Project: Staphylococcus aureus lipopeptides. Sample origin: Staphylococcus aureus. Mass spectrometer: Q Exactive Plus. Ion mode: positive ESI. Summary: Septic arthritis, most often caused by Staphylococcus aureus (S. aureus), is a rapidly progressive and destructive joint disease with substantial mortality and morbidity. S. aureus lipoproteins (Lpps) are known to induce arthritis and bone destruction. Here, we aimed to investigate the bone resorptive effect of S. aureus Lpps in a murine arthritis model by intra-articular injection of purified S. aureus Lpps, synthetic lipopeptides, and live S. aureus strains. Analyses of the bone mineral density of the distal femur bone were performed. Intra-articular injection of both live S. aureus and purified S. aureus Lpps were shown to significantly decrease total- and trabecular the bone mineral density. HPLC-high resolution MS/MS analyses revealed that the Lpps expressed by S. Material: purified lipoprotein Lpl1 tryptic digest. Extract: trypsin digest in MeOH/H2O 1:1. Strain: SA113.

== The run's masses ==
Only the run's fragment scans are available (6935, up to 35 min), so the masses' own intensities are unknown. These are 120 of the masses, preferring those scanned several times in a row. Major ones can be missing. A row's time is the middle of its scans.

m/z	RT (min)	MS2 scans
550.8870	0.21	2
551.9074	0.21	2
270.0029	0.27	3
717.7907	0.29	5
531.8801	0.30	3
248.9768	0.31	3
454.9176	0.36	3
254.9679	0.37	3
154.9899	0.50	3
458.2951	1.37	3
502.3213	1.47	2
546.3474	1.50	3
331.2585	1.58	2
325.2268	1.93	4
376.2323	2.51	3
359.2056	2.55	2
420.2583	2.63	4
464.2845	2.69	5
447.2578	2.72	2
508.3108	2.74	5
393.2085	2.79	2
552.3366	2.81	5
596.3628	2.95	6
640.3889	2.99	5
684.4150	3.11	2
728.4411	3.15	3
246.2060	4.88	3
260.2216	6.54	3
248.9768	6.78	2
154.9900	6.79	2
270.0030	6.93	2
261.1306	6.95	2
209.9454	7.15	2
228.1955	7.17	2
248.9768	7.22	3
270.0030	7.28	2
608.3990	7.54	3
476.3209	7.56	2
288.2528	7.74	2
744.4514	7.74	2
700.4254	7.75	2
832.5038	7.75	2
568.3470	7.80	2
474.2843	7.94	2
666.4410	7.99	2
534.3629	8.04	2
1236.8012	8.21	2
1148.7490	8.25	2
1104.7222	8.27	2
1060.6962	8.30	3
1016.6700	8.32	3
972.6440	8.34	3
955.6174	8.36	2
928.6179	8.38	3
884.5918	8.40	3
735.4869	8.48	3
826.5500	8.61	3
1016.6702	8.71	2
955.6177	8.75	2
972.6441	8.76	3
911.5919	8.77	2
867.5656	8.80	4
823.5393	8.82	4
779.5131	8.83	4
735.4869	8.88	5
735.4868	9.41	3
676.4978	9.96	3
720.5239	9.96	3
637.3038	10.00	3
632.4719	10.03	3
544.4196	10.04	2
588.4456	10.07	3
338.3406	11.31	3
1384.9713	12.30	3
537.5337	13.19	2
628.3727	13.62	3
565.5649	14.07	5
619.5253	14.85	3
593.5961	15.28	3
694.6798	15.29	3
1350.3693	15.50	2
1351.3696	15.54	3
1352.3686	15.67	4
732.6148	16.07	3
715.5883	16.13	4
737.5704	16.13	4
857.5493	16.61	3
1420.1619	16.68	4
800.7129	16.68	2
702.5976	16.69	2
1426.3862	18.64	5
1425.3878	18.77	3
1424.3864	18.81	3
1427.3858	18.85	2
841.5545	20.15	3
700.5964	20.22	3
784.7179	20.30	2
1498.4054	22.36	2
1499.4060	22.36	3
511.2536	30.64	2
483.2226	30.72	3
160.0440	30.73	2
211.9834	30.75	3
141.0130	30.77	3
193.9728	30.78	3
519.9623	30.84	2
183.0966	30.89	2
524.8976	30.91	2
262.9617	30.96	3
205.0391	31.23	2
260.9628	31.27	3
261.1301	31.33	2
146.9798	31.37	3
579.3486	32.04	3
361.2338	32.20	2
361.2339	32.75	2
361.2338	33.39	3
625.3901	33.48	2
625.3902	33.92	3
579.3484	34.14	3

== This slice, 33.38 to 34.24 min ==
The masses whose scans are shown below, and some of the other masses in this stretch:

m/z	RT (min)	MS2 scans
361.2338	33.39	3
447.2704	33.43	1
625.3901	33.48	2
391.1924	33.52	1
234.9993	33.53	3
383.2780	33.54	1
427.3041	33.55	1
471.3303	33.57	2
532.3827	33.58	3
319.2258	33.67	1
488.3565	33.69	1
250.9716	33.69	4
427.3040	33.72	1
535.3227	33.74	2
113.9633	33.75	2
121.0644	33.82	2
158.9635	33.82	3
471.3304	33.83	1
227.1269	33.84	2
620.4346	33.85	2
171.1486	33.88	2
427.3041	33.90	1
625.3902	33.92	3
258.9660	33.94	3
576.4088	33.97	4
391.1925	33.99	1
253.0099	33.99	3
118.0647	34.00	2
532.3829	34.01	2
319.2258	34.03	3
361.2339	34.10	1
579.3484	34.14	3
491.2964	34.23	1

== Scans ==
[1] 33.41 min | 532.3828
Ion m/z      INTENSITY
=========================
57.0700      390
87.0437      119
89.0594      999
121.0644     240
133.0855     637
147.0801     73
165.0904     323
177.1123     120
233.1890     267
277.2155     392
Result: Likely CC(C)(C)CC(C)(C)c1ccc(OCCOCCOCCOCCOCCOCCOCCO)cc1 (C28H50O8, [M+NH4]+).
Candidates for C28H50O8 [M+NH4]+, with the chance of each:
78% CC(C)(C)CC(C)(C)c1ccc(OCCOCCOCCOCCOCCOCCOCCO)cc1
22% something else
Peak assignments:
m/z 277.2155 C18H29O2+ (*CCOCCOc1ccc(C(C)(C)CC(C)(C)C)cc1)
m/z 233.1890 C16H25O+ (*CCOc1ccc(C(C)(C)CC(C)(C)C)cc1)
m/z 165.0904 C10H13O2+
m/z 147.0801 C10H11O+
m/z 121.0644 C8H9O+
m/z 87.0437 C4H7O2+
m/z 57.0700 C4H9+ (*C(C)(C)C)

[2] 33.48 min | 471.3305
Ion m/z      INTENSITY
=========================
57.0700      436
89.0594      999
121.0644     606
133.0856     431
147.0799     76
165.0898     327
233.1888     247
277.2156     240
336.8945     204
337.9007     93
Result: [M+H]+ of C26H46O7; a weak lead is CC(C)(C)CC(C)(C)c1ccc(OCCOCCOCCOCCOCCOCCO)cc1 or something close to it.
Candidates for C26H46O7 [M+H]+, with the chance of each:
45% CC(C)(C)CC(C)(C)c1ccc(OCCOCCOCCOCCOCCOCCO)cc1
55% something else
Peak assignments:
m/z 277.2156 C18H29O2+ (C8H18O5 lost)
m/z 233.1888 C16H25O+
m/z 165.0898 C10H13O2+
m/z 147.0799 C10H11O+
m/z 121.0644 C8H9O+
m/z 57.0700 C4H9+

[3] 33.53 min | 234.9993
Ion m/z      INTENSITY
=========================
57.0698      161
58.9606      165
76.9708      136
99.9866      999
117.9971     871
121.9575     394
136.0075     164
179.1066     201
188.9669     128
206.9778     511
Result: Reads as inorganic or metal-containing ion.

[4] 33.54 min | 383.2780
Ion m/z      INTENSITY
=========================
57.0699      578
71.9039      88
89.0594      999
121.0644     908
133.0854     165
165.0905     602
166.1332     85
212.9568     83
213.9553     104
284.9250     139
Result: [M+H]+ of C22H38O5; a weak lead is Triton X-45(n=4), CC(C)(C)CC(C)(C)c1ccc(OCCOCCOCCOCCO)cc1 or something close to it.
Candidates for C22H38O5 [M+H]+, with the chance of each:
43% Triton X-45(n=4), CC(C)(C)CC(C)(C)c1ccc(OCCOCCOCCOCCO)cc1
57% something else
Peak assignments:
m/z 165.0905 C10H13O2+
m/z 121.0644 C8H9O+
m/z 57.0699 C4H9+

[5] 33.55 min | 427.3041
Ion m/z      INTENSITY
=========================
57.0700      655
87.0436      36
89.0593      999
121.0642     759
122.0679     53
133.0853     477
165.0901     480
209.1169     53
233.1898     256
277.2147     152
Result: [M+H]+ of C24H42O6; a weak lead is CC(C)(C)CC(C)(C)c1ccc(OCCOCCOCCOCCOCCO)cc1 or something close to it.
Candidates for C24H42O6 [M+H]+, with the chance of each:
40% CC(C)(C)CC(C)(C)c1ccc(OCCOCCOCCOCCOCCO)cc1
60% something else
Peak assignments:
m/z 277.2147 C18H29O2+ (C6H14O4 lost)
m/z 233.1898 C16H25O+ (C8H18O5 lost)
m/z 209.1169 C12H17O3+
m/z 165.0901 C10H13O2+
m/z 121.0642 C8H9O+
m/z 57.0700 C4H9+

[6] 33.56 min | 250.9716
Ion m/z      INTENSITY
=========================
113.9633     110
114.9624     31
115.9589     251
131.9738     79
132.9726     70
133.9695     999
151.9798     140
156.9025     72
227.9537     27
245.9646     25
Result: Reads as inorganic or metal-containing ion.

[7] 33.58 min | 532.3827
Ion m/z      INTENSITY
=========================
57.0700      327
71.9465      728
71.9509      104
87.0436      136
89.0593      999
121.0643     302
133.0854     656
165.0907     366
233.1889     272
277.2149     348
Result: Likely CC(C)(C)CC(C)(C)c1ccc(OCCOCCOCCOCCOCCOCCOCCO)cc1 (C28H50O8, [M+NH4]+).
Candidates for C28H50O8 [M+NH4]+, with the chance of each:
77% CC(C)(C)CC(C)(C)c1ccc(OCCOCCOCCOCCOCCOCCOCCO)cc1
23% something else
Peak assignments:
m/z 277.2149 C18H29O2+ (*CCOCCOc1ccc(C(C)(C)CC(C)(C)C)cc1)
m/z 233.1889 C16H25O+ (*CCOc1ccc(C(C)(C)CC(C)(C)C)cc1)
m/z 165.0907 C10H13O2+
m/z 121.0643 C8H9O+
m/z 87.0436 C4H7O2+
m/z 57.0700 C4H9+ (*C(C)(C)C)

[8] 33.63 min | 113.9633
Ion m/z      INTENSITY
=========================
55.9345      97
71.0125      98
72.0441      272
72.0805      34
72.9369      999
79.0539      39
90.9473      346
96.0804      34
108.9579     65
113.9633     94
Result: Reads as inorganic or metal-containing ion.

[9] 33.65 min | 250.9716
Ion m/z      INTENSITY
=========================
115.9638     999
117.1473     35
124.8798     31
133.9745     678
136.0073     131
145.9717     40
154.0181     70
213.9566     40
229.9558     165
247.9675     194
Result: Reads as inorganic or metal-containing ion.

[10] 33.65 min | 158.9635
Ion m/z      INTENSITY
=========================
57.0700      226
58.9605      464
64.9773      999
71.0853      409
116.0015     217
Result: Unassigned.

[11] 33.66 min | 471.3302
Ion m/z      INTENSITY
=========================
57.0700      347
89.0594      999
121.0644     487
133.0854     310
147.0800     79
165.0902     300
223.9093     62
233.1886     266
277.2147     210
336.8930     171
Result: [M+H]+ of C26H46O7; a weak lead is CC(C)(C)CC(C)(C)c1ccc(OCCOCCOCCOCCOCCOCCO)cc1 or something close to it.
Candidates for C26H46O7 [M+H]+, with the chance of each:
45% CC(C)(C)CC(C)(C)c1ccc(OCCOCCOCCOCCOCCOCCO)cc1
55% something else
Peak assignments:
m/z 277.2147 C18H29O2+ (C8H18O5 lost)
m/z 233.1886 C16H25O+
m/z 165.0902 C10H13O2+
m/z 147.0800 C10H11O+
m/z 121.0644 C8H9O+
m/z 57.0700 C4H9+

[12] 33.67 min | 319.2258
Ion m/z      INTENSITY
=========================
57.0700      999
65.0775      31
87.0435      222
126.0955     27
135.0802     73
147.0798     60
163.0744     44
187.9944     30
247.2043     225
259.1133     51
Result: Ion formula C20H31O3+; adduct and structure open. Class: Benzene and substituted derivatives.
Peak assignments:
m/z 247.2043 C17H27O+ (C3H4O2 lost)
m/z 163.0744 C10H11O2+ (C10H20O lost)
m/z 147.0798 C10H11O+ (C10H20O2 lost)
m/z 135.0802 C9H11O+ (C11H20O2 lost)
m/z 87.0435 C4H7O2+
m/z 57.0700 C4H9+

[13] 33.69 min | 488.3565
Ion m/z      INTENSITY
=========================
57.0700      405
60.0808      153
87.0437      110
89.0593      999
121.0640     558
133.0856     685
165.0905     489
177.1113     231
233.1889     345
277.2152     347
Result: [M+NH4]+ of C26H46O7; a weak lead is CC(C)(C)CC(C)(C)c1ccc(OCCOCCOCCOCCOCCOCCO)cc1 or something close to it.
Candidates for C26H46O7 [M+NH4]+, with the chance of each:
45% CC(C)(C)CC(C)(C)c1ccc(OCCOCCOCCOCCOCCOCCO)cc1
55% something else
Peak assignments:
m/z 233.1889 C16H25O+
m/z 165.0905 C10H13O2+
m/z 121.0640 C8H9O+
m/z 87.0437 C4H7O2+
m/z 57.0700 C4H9+

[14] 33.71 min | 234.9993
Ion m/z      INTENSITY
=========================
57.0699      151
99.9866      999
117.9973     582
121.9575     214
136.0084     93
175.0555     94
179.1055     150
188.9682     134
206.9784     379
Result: Reads as inorganic or metal-containing ion.

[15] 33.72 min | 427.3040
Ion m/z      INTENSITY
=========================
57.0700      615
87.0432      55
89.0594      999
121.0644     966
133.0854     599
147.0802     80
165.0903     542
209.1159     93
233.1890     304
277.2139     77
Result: [M+H]+ of C24H42O6; a weak lead is CC(C)(C)CC(C)(C)c1ccc(OCCOCCOCCOCCOCCO)cc1 or something close to it. Class: Benzene and substituted derivatives.
Candidates for C24H42O6 [M+H]+, with the chance of each:
40% CC(C)(C)CC(C)(C)c1ccc(OCCOCCOCCOCCOCCO)cc1
60% something else
Peak assignments:
m/z 233.1890 C16H25O+ (C8H18O5 lost)
m/z 209.1159 C12H17O3+
m/z 165.0903 C10H13O2+
m/z 147.0802 C10H11O+
m/z 121.0644 C8H9O+
m/z 87.0432 C4H7O2+
m/z 57.0700 C4H9+

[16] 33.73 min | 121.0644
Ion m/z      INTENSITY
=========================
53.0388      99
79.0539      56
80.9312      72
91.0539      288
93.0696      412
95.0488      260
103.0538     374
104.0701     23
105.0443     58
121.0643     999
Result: Ion formula C8H9O+; adduct and structure open. Possibly formed in the source.
Peak assignments:
m/z 121.0643 C8H9O+ (precursor)
m/z 103.0538 C8H7+ (H2O lost)
m/z 95.0488 C6H7O+ (C2H2 lost)
m/z 93.0696 C7H9+ (CO lost)
m/z 91.0539 C7H7+ (CH2O lost)
m/z 79.0539 C6H7+ (C2H2O lost)
m/z 53.0388 C4H5+ (C4H4O lost)

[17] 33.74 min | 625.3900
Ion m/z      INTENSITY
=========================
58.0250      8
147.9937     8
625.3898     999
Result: Ion formula C32H58NaO10+; adduct and structure open. This ion alone may not settle the call.

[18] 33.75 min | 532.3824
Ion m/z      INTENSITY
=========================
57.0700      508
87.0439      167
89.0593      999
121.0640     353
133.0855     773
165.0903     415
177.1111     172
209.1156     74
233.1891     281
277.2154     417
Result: Likely CC(C)(C)CC(C)(C)c1ccc(OCCOCCOCCOCCOCCOCCOCCO)cc1 (C28H50O8, [M+NH4]+).
Candidates for C28H50O8 [M+NH4]+, with the chance of each:
78% CC(C)(C)CC(C)(C)c1ccc(OCCOCCOCCOCCOCCOCCOCCO)cc1
22% something else
Peak assignments:
m/z 277.2154 C18H29O2+ (*CCOCCOc1ccc(C(C)(C)CC(C)(C)C)cc1)
m/z 233.1891 C16H25O+ (*CCOc1ccc(C(C)(C)CC(C)(C)C)cc1)
m/z 209.1156 C12H17O3+
m/z 165.0903 C10H13O2+
m/z 121.0640 C8H9O+
m/z 87.0439 C4H7O2+
m/z 57.0700 C4H9+ (*C(C)(C)C)

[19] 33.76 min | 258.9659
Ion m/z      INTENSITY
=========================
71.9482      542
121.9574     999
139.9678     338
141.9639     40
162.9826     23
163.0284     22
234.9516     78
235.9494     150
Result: Reads as inorganic or metal-containing ion.

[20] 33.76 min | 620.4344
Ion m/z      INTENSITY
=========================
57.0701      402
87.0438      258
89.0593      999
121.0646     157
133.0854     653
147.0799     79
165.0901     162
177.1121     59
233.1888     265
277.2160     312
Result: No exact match. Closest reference: Nonoxynol-9, CCCCCCCCCc1ccc(OCCOCCOCCOCCOCCOCCOCCOCCOCCO)cc1 ([M+NH4]+ 634.4525), shifted by -14.0157 (-CH2). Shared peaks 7, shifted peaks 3. That gives C32H58O10 ([M+NH4]+). Probably one CH2 fewer (demethylated form or lower homolog); the site is not known. The formula is firmer than the structure.
Peak assignments:
m/z 277.2160 C18H29O2+
m/z 233.1888 C16H25O+
m/z 177.1121 C8H17O4+
m/z 165.0901 C10H13O2+
m/z 147.0799 C10H11O+
m/z 133.0854 C6H13O3+
m/z 121.0646 C8H9O+
m/z 89.0593 C4H9O2+
m/z 87.0438 C4H7O2+
m/z 57.0701 C4H9+

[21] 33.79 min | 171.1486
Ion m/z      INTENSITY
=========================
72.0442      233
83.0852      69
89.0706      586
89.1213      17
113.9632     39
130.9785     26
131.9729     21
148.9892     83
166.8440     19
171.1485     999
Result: C9H19N2O+; most likely C9H18N2O as [M+H]+. No structure assigned.
Candidates for C9H18N2O [M+H]+, with the chance of each:
14% 3-Cyclohexyl-1,1-dimethylurea, CN(C)C(=O)NC1CCCCC1
86% something else
Peak assignments:
m/z 171.1485 C9H19N2O+ (precursor)
m/z 89.0706 C3H9N2O+ (C6H10 lost)
m/z 83.0852 C6H11+ (C3H8N2O lost)
m/z 72.0442 C3H6NO+ (C6H13N lost)

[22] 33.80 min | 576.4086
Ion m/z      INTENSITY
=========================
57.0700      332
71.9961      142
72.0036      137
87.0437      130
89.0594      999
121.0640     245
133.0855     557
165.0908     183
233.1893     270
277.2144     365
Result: [M+NH4]+ of C30H54O9; a weak lead is Anapoe-X-114, CC(C)(C)CC(C)(C)c1ccc(OCCOCCOCCOCCOCCOCCOCCOCCO)cc1 or something close to it.
Candidates for C30H54O9 [M+NH4]+, with the chance of each:
32% Anapoe-X-114, CC(C)(C)CC(C)(C)c1ccc(OCCOCCOCCOCCOCCOCCOCCOCCO)cc1
11% CCCCCCCCc1ccc(OCCOCCOCCOCCOCCOCCOCCOCCO)cc1
57% something else
Peak assignments:
m/z 277.2144 C18H29O2+
m/z 233.1893 C16H25O+
m/z 165.0908 C10H13O2+
m/z 133.0855 C6H13O3+
m/z 121.0640 C8H9O+
m/z 89.0594 C4H9O2+
m/z 87.0437 C4H7O2+
m/z 57.0700 C4H9+

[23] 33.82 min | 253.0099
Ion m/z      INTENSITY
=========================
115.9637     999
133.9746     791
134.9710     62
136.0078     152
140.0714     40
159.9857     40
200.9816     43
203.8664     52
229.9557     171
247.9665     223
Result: Reads as inorganic or metal-containing ion.

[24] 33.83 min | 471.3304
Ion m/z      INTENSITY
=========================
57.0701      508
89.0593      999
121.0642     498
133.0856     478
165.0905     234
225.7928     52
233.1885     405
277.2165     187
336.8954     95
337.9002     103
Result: [M+H]+ of C26H46O7; a weak lead is CC(C)(C)CC(C)(C)c1ccc(OCCOCCOCCOCCOCCOCCO)cc1 or something close to it. Class: Benzene and substituted derivatives.
Candidates for C26H46O7 [M+H]+, with the chance of each:
45% CC(C)(C)CC(C)(C)c1ccc(OCCOCCOCCOCCOCCOCCO)cc1
55% something else
Peak assignments:
m/z 233.1885 C16H25O+
m/z 165.0905 C10H13O2+
m/z 121.0642 C8H9O+
m/z 57.0701 C4H9+

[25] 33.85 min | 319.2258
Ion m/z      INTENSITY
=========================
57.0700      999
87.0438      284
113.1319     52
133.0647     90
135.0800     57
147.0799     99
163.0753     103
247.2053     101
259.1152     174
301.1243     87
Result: Ion formula C20H31O3+; adduct and structure open.
Peak assignments:
m/z 247.2053 C17H27O+ (C3H4O2 lost)
m/z 163.0753 C10H11O2+ (C10H20O lost)
m/z 147.0799 C10H11O+ (C10H20O2 lost)
m/z 135.0800 C9H11O+ (C11H20O2 lost)
m/z 133.0647 C9H9O+ (C11H22O2 lost)
m/z 113.1319 C8H17+
m/z 87.0438 C4H7O2+
m/z 57.0700 C4H9+

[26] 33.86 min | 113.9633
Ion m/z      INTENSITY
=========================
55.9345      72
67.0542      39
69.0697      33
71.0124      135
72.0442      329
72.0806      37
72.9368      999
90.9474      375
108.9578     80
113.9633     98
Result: Reads as inorganic or metal-containing ion.

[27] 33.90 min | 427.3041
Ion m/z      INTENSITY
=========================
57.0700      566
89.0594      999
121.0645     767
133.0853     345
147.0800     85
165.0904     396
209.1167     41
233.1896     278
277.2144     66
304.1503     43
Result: [M+H]+ of C24H42O6; a weak lead is CC(C)(C)CC(C)(C)c1ccc(OCCOCCOCCOCCOCCO)cc1 or something close to it.
Candidates for C24H42O6 [M+H]+, with the chance of each:
40% CC(C)(C)CC(C)(C)c1ccc(OCCOCCOCCOCCOCCO)cc1
60% something else
Peak assignments:
m/z 277.2144 C18H29O2+ (C6H14O4 lost)
m/z 233.1896 C16H25O+ (C8H18O5 lost)
m/z 209.1167 C12H17O3+
m/z 165.0904 C10H13O2+
m/z 147.0800 C10H11O+
m/z 121.0645 C8H9O+
m/z 57.0700 C4H9+

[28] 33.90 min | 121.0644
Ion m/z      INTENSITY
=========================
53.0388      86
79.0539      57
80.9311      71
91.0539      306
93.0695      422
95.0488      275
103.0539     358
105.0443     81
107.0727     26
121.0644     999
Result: Ion formula C8H9O+; adduct and structure open. Possibly formed in the source.
Peak assignments:
m/z 121.0644 C8H9O+ (precursor)
m/z 103.0539 C8H7+ (H2O lost)
m/z 95.0488 C6H7O+ (C2H2 lost)
m/z 93.0695 C7H9+ (CO lost)
m/z 91.0539 C7H7+ (CH2O lost)
m/z 79.0539 C6H7+ (C2H2O lost)
m/z 53.0388 C4H5+ (C4H4O lost)

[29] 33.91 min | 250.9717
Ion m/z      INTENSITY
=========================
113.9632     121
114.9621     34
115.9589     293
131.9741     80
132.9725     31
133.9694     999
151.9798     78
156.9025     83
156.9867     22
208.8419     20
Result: Reads as inorganic or metal-containing ion.

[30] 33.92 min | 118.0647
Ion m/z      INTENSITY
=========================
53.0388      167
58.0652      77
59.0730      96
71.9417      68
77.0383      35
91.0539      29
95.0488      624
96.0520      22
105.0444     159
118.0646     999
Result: Tentative composition C8H8N+.

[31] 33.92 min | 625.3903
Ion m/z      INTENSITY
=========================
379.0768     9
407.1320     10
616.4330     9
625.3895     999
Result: Ion formula C32H58NaO10+; adduct and structure open. This ion alone may not settle the call.

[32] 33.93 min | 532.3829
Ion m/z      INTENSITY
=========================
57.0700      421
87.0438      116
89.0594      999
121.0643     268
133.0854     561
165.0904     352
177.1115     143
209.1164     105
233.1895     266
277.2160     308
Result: Likely CC(C)(C)CC(C)(C)c1ccc(OCCOCCOCCOCCOCCOCCOCCO)cc1 (C28H50O8, [M+NH4]+).
Candidates for C28H50O8 [M+NH4]+, with the chance of each:
78% CC(C)(C)CC(C)(C)c1ccc(OCCOCCOCCOCCOCCOCCOCCO)cc1
22% something else
Peak assignments:
m/z 277.2160 C18H29O2+ (*CCOCCOc1ccc(C(C)(C)CC(C)(C)C)cc1)
m/z 233.1895 C16H25O+ (*CCOc1ccc(C(C)(C)CC(C)(C)C)cc1)
m/z 209.1164 C12H17O3+
m/z 165.0904 C10H13O2+
m/z 121.0643 C8H9O+
m/z 87.0438 C4H7O2+
m/z 57.0700 C4H9+ (*C(C)(C)C)

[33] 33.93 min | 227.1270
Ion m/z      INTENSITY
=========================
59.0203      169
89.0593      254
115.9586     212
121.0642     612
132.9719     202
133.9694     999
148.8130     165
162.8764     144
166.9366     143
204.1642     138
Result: Fragments with one fitting formula: 121.0642 C8H9O+, 89.0593 C4H9O2+. Possible markers: 89.0593 (polyethylene glycol unit).

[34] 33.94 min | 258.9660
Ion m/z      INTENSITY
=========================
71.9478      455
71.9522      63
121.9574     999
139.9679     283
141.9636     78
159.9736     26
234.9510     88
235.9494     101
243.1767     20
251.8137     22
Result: Reads as inorganic or metal-containing ion.

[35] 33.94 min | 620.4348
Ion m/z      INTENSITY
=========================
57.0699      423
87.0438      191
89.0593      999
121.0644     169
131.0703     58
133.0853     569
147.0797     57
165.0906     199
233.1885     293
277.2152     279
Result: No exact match. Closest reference: Nonoxynol-9, CCCCCCCCCc1ccc(OCCOCCOCCOCCOCCOCCOCCOCCOCCO)cc1 ([M+NH4]+ 634.4525), shifted by -14.0157 (-CH2). 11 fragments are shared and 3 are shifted. Ion C32H62NO10+, neutral C32H58O10. Probably one CH2 fewer (demethylated form or lower homolog); the site is not known. The formula is firmer than the structure.
Peak assignments:
m/z 277.2152 C18H29O2+
m/z 233.1885 C16H25O+
m/z 165.0906 C10H13O2+
m/z 147.0797 C10H11O+
m/z 133.0853 C6H13O3+
m/z 131.0703 C6H11O3+
m/z 121.0644 C8H9O+
m/z 89.0593 C4H9O2+
m/z 87.0438 C4H7O2+
m/z 57.0699 C4H9+

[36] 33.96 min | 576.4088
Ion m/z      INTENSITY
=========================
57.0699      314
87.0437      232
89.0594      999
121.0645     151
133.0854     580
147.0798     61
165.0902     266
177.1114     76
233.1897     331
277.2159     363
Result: [M+NH4]+ of C30H54O9; a weak lead is Anapoe-X-114, CC(C)(C)CC(C)(C)c1ccc(OCCOCCOCCOCCOCCOCCOCCOCCO)cc1 or something close to it.
Candidates for C30H54O9 [M+NH4]+, with the chance of each:
32% Anapoe-X-114, CC(C)(C)CC(C)(C)c1ccc(OCCOCCOCCOCCOCCOCCOCCOCCO)cc1
11% CCCCCCCCc1ccc(OCCOCCOCCOCCOCCOCCOCCOCCO)cc1
57% something else
Peak assignments:
m/z 277.2159 C18H29O2+
m/z 233.1897 C16H25O+
m/z 177.1114 C8H17O4+
m/z 165.0902 C10H13O2+
m/z 147.0798 C10H11O+
m/z 133.0854 C6H13O3+
m/z 121.0645 C8H9O+
m/z 89.0594 C4H9O2+
m/z 87.0437 C4H7O2+
m/z 57.0699 C4H9+

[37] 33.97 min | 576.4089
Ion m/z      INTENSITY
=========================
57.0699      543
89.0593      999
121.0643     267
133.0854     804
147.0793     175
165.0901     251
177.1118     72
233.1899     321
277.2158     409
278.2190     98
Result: Likely Anapoe-X-114, CC(C)(C)CC(C)(C)c1ccc(OCCOCCOCCOCCOCCOCCOCCOCCO)cc1 (C30H54O9, [M+NH4]+).
Candidates for C30H54O9 [M+NH4]+, with the chance of each:
71% Anapoe-X-114, CC(C)(C)CC(C)(C)c1ccc(OCCOCCOCCOCCOCCOCCOCCOCCO)cc1
29% something else
Peak assignments:
m/z 277.2158 C18H29O2+ (*CCOCCOc1ccc(C(C)(C)CC(C)(C)C)cc1)
m/z 233.1899 C16H25O+ (*CCOc1ccc(C(C)(C)CC(C)(C)C)cc1)
m/z 177.1118 C8H17O4+ (*CCOCCOCCOCCO)
m/z 165.0901 C10H13O2+
m/z 147.0793 C10H11O+
m/z 133.0854 C6H13O3+ (*CCOCCOCCO)
m/z 121.0643 C8H9O+
m/z 89.0593 C4H9O2+ (*CCOCCO)
m/z 57.0699 C4H9+ (*C(C)(C)C)

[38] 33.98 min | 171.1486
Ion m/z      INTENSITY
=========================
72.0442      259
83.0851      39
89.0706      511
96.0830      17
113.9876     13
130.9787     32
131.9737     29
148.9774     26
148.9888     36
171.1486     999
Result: C9H19N2O+; most likely C9H18N2O as [M+H]+. No structure assigned.
Candidates for C9H18N2O [M+H]+, with the chance of each:
14% 3-Cyclohexyl-1,1-dimethylurea, CN(C)C(=O)NC1CCCCC1
86% something else
Peak assignments:
m/z 171.1486 C9H19N2O+ (precursor)
m/z 89.0706 C3H9N2O+ (C6H10 lost)
m/z 83.0851 C6H11+ (C3H8N2O lost)
m/z 72.0442 C3H6NO+ (C6H13N lost)

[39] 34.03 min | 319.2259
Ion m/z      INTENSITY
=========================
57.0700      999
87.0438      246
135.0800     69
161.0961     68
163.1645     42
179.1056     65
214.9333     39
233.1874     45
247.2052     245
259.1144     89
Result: Ion formula C20H31O3+; adduct and structure open.
Peak assignments:
m/z 247.2052 C17H27O+ (C3H4O2 lost)
m/z 179.1056 C11H15O2+ (C9H16O lost)
m/z 161.0961 C11H13O+ (C9H18O2 lost)
m/z 135.0800 C9H11O+ (C11H20O2 lost)
m/z 87.0438 C4H7O2+
m/z 57.0700 C4H9+

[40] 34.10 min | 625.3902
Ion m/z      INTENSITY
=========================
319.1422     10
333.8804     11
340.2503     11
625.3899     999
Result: Ion formula C32H58NaO10+; adduct and structure open. This ion alone may not settle the call.

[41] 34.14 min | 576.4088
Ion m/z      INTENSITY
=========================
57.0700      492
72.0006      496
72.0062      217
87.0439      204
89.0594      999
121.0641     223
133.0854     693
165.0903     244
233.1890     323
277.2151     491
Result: [M+NH4]+ of C30H54O9; a weak lead is Anapoe-X-114, CC(C)(C)CC(C)(C)c1ccc(OCCOCCOCCOCCOCCOCCOCCOCCO)cc1 or something close to it.
Candidates for C30H54O9 [M+NH4]+, with the chance of each:
32% Anapoe-X-114, CC(C)(C)CC(C)(C)c1ccc(OCCOCCOCCOCCOCCOCCOCCOCCO)cc1
11% CCCCCCCCc1ccc(OCCOCCOCCOCCOCCOCCOCCOCCO)cc1
57% something else
Peak assignments:
m/z 277.2151 C18H29O2+
m/z 233.1890 C16H25O+
m/z 165.0903 C10H13O2+
m/z 133.0854 C6H13O3+
m/z 121.0641 C8H9O+
m/z 89.0594 C4H9O2+
m/z 87.0439 C4H7O2+
m/z 57.0700 C4H9+

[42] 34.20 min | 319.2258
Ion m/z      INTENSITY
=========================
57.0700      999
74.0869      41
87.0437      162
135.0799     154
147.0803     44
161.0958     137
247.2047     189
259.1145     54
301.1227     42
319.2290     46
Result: Ion formula C20H31O3+; adduct and structure open. Class: Benzene and substituted derivatives.
Peak assignments:
m/z 319.2290 C20H31O3+ (precursor)
m/z 247.2047 C17H27O+ (C3H4O2 lost)
m/z 161.0958 C11H13O+ (C9H18O2 lost)
m/z 147.0803 C10H11O+ (C10H20O2 lost)
m/z 135.0799 C9H11O+ (C11H20O2 lost)
m/z 87.0437 C4H7O2+
m/z 57.0700 C4H9+

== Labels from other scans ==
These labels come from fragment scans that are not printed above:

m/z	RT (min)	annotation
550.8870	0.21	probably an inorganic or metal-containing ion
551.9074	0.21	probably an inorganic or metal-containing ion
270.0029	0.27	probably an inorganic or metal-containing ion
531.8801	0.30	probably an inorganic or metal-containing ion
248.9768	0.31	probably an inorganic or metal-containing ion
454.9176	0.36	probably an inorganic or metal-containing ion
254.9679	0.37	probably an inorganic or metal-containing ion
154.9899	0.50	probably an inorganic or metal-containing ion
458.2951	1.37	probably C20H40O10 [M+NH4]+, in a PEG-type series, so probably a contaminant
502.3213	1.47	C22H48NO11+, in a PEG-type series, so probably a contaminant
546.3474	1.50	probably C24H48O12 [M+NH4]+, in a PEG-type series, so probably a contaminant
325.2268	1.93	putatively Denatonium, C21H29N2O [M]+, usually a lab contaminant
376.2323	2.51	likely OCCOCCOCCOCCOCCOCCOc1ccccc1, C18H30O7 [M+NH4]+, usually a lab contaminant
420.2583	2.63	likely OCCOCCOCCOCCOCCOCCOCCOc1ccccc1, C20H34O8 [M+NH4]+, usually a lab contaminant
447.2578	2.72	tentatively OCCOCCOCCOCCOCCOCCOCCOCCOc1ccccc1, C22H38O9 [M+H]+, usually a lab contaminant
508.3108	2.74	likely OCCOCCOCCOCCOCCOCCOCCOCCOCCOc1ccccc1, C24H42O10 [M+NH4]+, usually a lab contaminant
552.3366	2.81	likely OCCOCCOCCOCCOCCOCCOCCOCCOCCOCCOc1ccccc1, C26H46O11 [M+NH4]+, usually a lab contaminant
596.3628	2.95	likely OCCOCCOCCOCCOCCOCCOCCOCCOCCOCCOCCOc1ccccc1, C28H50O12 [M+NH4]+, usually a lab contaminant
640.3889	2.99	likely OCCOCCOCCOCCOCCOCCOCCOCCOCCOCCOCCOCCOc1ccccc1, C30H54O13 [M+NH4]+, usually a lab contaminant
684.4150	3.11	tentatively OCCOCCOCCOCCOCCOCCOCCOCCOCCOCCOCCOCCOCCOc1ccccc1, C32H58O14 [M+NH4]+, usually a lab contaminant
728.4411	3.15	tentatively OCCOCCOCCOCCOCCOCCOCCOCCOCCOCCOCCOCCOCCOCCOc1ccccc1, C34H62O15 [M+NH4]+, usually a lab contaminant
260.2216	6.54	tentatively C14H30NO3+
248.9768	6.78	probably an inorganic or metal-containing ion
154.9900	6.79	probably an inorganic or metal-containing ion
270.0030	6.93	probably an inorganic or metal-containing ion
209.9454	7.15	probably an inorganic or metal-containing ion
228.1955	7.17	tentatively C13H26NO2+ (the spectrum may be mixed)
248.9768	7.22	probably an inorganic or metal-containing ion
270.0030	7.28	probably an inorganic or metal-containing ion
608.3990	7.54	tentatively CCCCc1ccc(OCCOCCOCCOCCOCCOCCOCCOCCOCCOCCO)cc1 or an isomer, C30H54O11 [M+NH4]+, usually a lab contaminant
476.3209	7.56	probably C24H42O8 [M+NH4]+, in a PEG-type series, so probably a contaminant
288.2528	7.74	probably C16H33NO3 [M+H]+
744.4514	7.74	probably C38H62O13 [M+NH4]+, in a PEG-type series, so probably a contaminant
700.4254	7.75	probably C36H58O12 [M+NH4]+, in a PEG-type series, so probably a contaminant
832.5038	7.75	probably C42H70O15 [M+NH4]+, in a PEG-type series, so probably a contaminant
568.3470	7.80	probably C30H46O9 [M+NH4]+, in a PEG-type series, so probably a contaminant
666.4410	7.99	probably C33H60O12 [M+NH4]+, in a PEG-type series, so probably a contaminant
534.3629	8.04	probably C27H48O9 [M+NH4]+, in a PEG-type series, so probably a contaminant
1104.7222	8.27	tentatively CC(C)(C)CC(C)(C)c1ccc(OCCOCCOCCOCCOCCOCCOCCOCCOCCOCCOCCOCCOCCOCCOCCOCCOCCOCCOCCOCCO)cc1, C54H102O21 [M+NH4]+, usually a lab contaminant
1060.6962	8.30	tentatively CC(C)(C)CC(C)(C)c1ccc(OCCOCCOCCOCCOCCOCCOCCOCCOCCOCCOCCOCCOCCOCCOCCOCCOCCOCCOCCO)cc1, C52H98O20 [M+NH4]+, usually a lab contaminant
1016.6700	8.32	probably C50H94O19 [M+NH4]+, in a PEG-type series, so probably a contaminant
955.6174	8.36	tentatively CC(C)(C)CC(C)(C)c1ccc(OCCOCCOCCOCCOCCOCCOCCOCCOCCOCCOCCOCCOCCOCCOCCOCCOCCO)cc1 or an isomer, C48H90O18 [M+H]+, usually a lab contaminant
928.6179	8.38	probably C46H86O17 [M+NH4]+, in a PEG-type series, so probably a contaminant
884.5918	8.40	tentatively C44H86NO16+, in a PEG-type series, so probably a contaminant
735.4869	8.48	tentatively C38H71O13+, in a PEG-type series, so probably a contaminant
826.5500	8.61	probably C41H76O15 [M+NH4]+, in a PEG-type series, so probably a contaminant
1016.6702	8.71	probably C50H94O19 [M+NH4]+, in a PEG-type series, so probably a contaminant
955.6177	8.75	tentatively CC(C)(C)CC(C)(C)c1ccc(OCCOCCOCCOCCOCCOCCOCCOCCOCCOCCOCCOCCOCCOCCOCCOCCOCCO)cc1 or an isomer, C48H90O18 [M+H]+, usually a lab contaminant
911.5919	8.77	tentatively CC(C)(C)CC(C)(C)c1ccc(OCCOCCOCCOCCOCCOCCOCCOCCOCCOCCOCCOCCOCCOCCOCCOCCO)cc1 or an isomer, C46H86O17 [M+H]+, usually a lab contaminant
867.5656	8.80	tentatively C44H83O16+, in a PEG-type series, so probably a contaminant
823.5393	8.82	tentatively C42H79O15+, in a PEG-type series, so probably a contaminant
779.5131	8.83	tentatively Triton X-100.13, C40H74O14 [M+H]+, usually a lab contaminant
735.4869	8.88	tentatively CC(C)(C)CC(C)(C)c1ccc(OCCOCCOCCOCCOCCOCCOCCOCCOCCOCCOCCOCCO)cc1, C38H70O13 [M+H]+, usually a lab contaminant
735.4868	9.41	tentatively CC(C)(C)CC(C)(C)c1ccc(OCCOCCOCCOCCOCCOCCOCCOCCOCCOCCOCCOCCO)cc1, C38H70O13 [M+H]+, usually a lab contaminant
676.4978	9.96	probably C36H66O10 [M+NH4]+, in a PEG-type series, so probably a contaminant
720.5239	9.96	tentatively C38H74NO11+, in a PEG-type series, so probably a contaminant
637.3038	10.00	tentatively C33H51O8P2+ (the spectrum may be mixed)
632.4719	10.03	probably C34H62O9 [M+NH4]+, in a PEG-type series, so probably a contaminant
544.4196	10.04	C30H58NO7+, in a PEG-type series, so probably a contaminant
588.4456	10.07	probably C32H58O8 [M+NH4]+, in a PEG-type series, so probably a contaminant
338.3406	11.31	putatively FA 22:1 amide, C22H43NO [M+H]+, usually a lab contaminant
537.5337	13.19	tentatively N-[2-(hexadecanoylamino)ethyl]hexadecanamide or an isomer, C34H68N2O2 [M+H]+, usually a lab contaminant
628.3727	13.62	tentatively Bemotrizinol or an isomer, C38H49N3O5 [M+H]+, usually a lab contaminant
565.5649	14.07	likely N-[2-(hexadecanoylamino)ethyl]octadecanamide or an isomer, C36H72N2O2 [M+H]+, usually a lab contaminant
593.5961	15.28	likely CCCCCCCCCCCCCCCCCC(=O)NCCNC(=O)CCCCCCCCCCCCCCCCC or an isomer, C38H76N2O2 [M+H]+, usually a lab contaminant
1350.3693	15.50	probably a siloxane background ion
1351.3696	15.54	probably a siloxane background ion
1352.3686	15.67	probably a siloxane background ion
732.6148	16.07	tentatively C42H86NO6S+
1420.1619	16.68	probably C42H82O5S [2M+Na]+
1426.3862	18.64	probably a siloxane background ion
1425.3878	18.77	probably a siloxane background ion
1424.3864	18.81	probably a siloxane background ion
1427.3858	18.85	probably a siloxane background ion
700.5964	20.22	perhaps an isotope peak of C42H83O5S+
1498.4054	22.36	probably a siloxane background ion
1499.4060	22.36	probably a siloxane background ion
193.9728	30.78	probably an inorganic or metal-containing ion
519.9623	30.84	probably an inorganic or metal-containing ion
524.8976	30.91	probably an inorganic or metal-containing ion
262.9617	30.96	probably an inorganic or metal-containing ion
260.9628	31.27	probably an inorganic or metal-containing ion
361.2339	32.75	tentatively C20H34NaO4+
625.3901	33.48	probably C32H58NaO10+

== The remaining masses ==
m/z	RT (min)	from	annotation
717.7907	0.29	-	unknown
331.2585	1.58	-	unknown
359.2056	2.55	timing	probably [M+H]+ of the molecule that gives 376.2323 (likely OCCOCCOCCOCCOCCOCCOc1ccccc1), usually a lab contaminant
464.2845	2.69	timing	probably [M+NH4]+ of the molecule that gives 447.2578 (tentatively OCCOCCOCCOCCOCCOCCOCCOCCOc1ccccc1), usually a lab contaminant
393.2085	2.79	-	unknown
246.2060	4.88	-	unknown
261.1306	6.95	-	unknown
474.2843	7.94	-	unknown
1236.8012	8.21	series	probably an ethoxylated polymer, in a series with steps of C2H4O
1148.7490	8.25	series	probably an ethoxylated polymer, in a series with steps of C2H4O
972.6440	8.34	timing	probably [M+NH4]+ of the molecule that gives 955.6174 (C48H90O18), usually a lab contaminant
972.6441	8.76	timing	probably [M+NH4]+ of the molecule that gives 955.6177 (C48H90O18), usually a lab contaminant
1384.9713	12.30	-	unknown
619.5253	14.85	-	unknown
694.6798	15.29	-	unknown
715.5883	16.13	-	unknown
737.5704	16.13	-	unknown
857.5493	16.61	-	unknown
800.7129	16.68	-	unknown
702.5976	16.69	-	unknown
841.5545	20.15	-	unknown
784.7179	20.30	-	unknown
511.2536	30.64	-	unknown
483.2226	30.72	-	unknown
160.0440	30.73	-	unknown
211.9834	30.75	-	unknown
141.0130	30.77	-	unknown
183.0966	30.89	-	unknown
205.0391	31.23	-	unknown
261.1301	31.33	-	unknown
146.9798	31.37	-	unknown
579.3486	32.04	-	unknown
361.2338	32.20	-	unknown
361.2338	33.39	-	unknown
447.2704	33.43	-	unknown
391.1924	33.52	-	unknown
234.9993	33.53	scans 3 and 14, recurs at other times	probably an inorganic or metal-containing ion (perhaps background, or a peak's tail)
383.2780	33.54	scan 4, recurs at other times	tentatively Triton X-45(n=4) or an isomer, C22H38O5 [M+H]+, usually a lab contaminant (perhaps background, or a peak's tail)
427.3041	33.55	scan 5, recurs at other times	tentatively CC(C)(C)CC(C)(C)c1ccc(OCCOCCOCCOCCOCCO)cc1 or an isomer, C24H42O6 [M+H]+, usually a lab contaminant (perhaps background, or a peak's tail)
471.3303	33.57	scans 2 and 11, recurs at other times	tentatively CC(C)(C)CC(C)(C)c1ccc(OCCOCCOCCOCCOCCOCCO)cc1 or an isomer, C26H46O7 [M+H]+, usually a lab contaminant (perhaps background, or a peak's tail)
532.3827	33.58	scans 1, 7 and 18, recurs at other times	likely CC(C)(C)CC(C)(C)c1ccc(OCCOCCOCCOCCOCCOCCOCCO)cc1, C28H50O8 [M+NH4]+, usually a lab contaminant (perhaps background, or a peak's tail)
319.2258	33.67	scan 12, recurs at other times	C20H31O3+ (perhaps background, or a peak's tail)
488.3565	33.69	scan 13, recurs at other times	tentatively CC(C)(C)CC(C)(C)c1ccc(OCCOCCOCCOCCOCCOCCO)cc1 or an isomer, C26H46O7 [M+NH4]+, usually a lab contaminant (perhaps background, or a peak's tail)
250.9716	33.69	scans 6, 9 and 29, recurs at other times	probably an inorganic or metal-containing ion (perhaps background, or a peak's tail)
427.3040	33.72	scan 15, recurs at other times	tentatively CC(C)(C)CC(C)(C)c1ccc(OCCOCCOCCOCCOCCO)cc1 or an isomer, C24H42O6 [M+H]+, usually a lab contaminant (perhaps background, or a peak's tail)
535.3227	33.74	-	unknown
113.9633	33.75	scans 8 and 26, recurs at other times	probably an inorganic or metal-containing ion (perhaps background, or a peak's tail)
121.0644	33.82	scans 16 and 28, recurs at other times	C8H9O+ (perhaps background, or a peak's tail)
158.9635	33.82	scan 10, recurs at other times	unknown (perhaps background, or a peak's tail)
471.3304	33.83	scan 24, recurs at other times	tentatively CC(C)(C)CC(C)(C)c1ccc(OCCOCCOCCOCCOCCOCCO)cc1 or an isomer, C26H46O7 [M+H]+, usually a lab contaminant (perhaps background, or a peak's tail)
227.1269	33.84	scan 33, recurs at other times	unknown (perhaps background, or a peak's tail)
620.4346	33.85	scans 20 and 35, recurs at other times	probably C32H58O10 [M+NH4]+ (perhaps background, or a peak's tail)
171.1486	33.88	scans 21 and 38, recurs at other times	probably C9H18N2O [M+H]+ (perhaps background, or a peak's tail)
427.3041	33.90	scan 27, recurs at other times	tentatively CC(C)(C)CC(C)(C)c1ccc(OCCOCCOCCOCCOCCO)cc1 or an isomer, C24H42O6 [M+H]+, usually a lab contaminant (perhaps background, or a peak's tail)
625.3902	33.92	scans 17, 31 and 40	probably C32H58NaO10+
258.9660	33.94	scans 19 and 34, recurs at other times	probably an inorganic or metal-containing ion (perhaps background, or a peak's tail)
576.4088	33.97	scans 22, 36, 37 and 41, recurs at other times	likely Anapoe-X-114, C30H54O9 [M+NH4]+, usually a lab contaminant (perhaps background, or a peak's tail)
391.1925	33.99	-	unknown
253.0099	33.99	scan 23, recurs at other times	probably an inorganic or metal-containing ion (perhaps background, or a peak's tail)
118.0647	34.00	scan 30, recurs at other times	tentatively C8H8N+ (perhaps background, or a peak's tail)
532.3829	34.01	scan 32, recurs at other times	likely CC(C)(C)CC(C)(C)c1ccc(OCCOCCOCCOCCOCCOCCOCCO)cc1, C28H50O8 [M+NH4]+, usually a lab contaminant (perhaps background, or a peak's tail)
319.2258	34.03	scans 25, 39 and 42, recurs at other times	C20H31O3+ (perhaps background, or a peak's tail)
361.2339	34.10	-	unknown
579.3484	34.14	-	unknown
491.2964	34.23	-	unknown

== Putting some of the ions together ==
- At 2.51 min, 2 masses probably come from one molecule, likely OCCOCCOCCOCCOCCOCCOc1ccccc1 (C18H30O7), usually a lab contaminant: 376.2323 [M+NH4]+ and 359.2056 [M+H]+.
- At 2.72 min, 2 masses probably come from one molecule, tentatively OCCOCCOCCOCCOCCOCCOCCOCCOc1ccccc1 (C22H38O9), usually a lab contaminant: 447.2578 [M+H]+ and 464.2845 [M+NH4]+.
- At 8.36 min, 2 masses probably come from one molecule, tentatively CC(C)(C)CC(C)(C)c1ccc(OCCOCCOCCOCCOCCOCCOCCOCCOCCOCCOCCOCCOCCOCCOCCOCCOCCO)cc1 or an isomer (C48H90O18), usually a lab contaminant: 955.6174 [M+H]+ and 972.6440 [M+NH4]+.
- At 8.75 min, 2 masses probably come from one molecule, tentatively CC(C)(C)CC(C)(C)c1ccc(OCCOCCOCCOCCOCCOCCOCCOCCOCCOCCOCCOCCOCCOCCOCCOCCOCCO)cc1 or an isomer (C48H90O18), usually a lab contaminant: 955.6177 [M+H]+ and 972.6441 [M+NH4]+.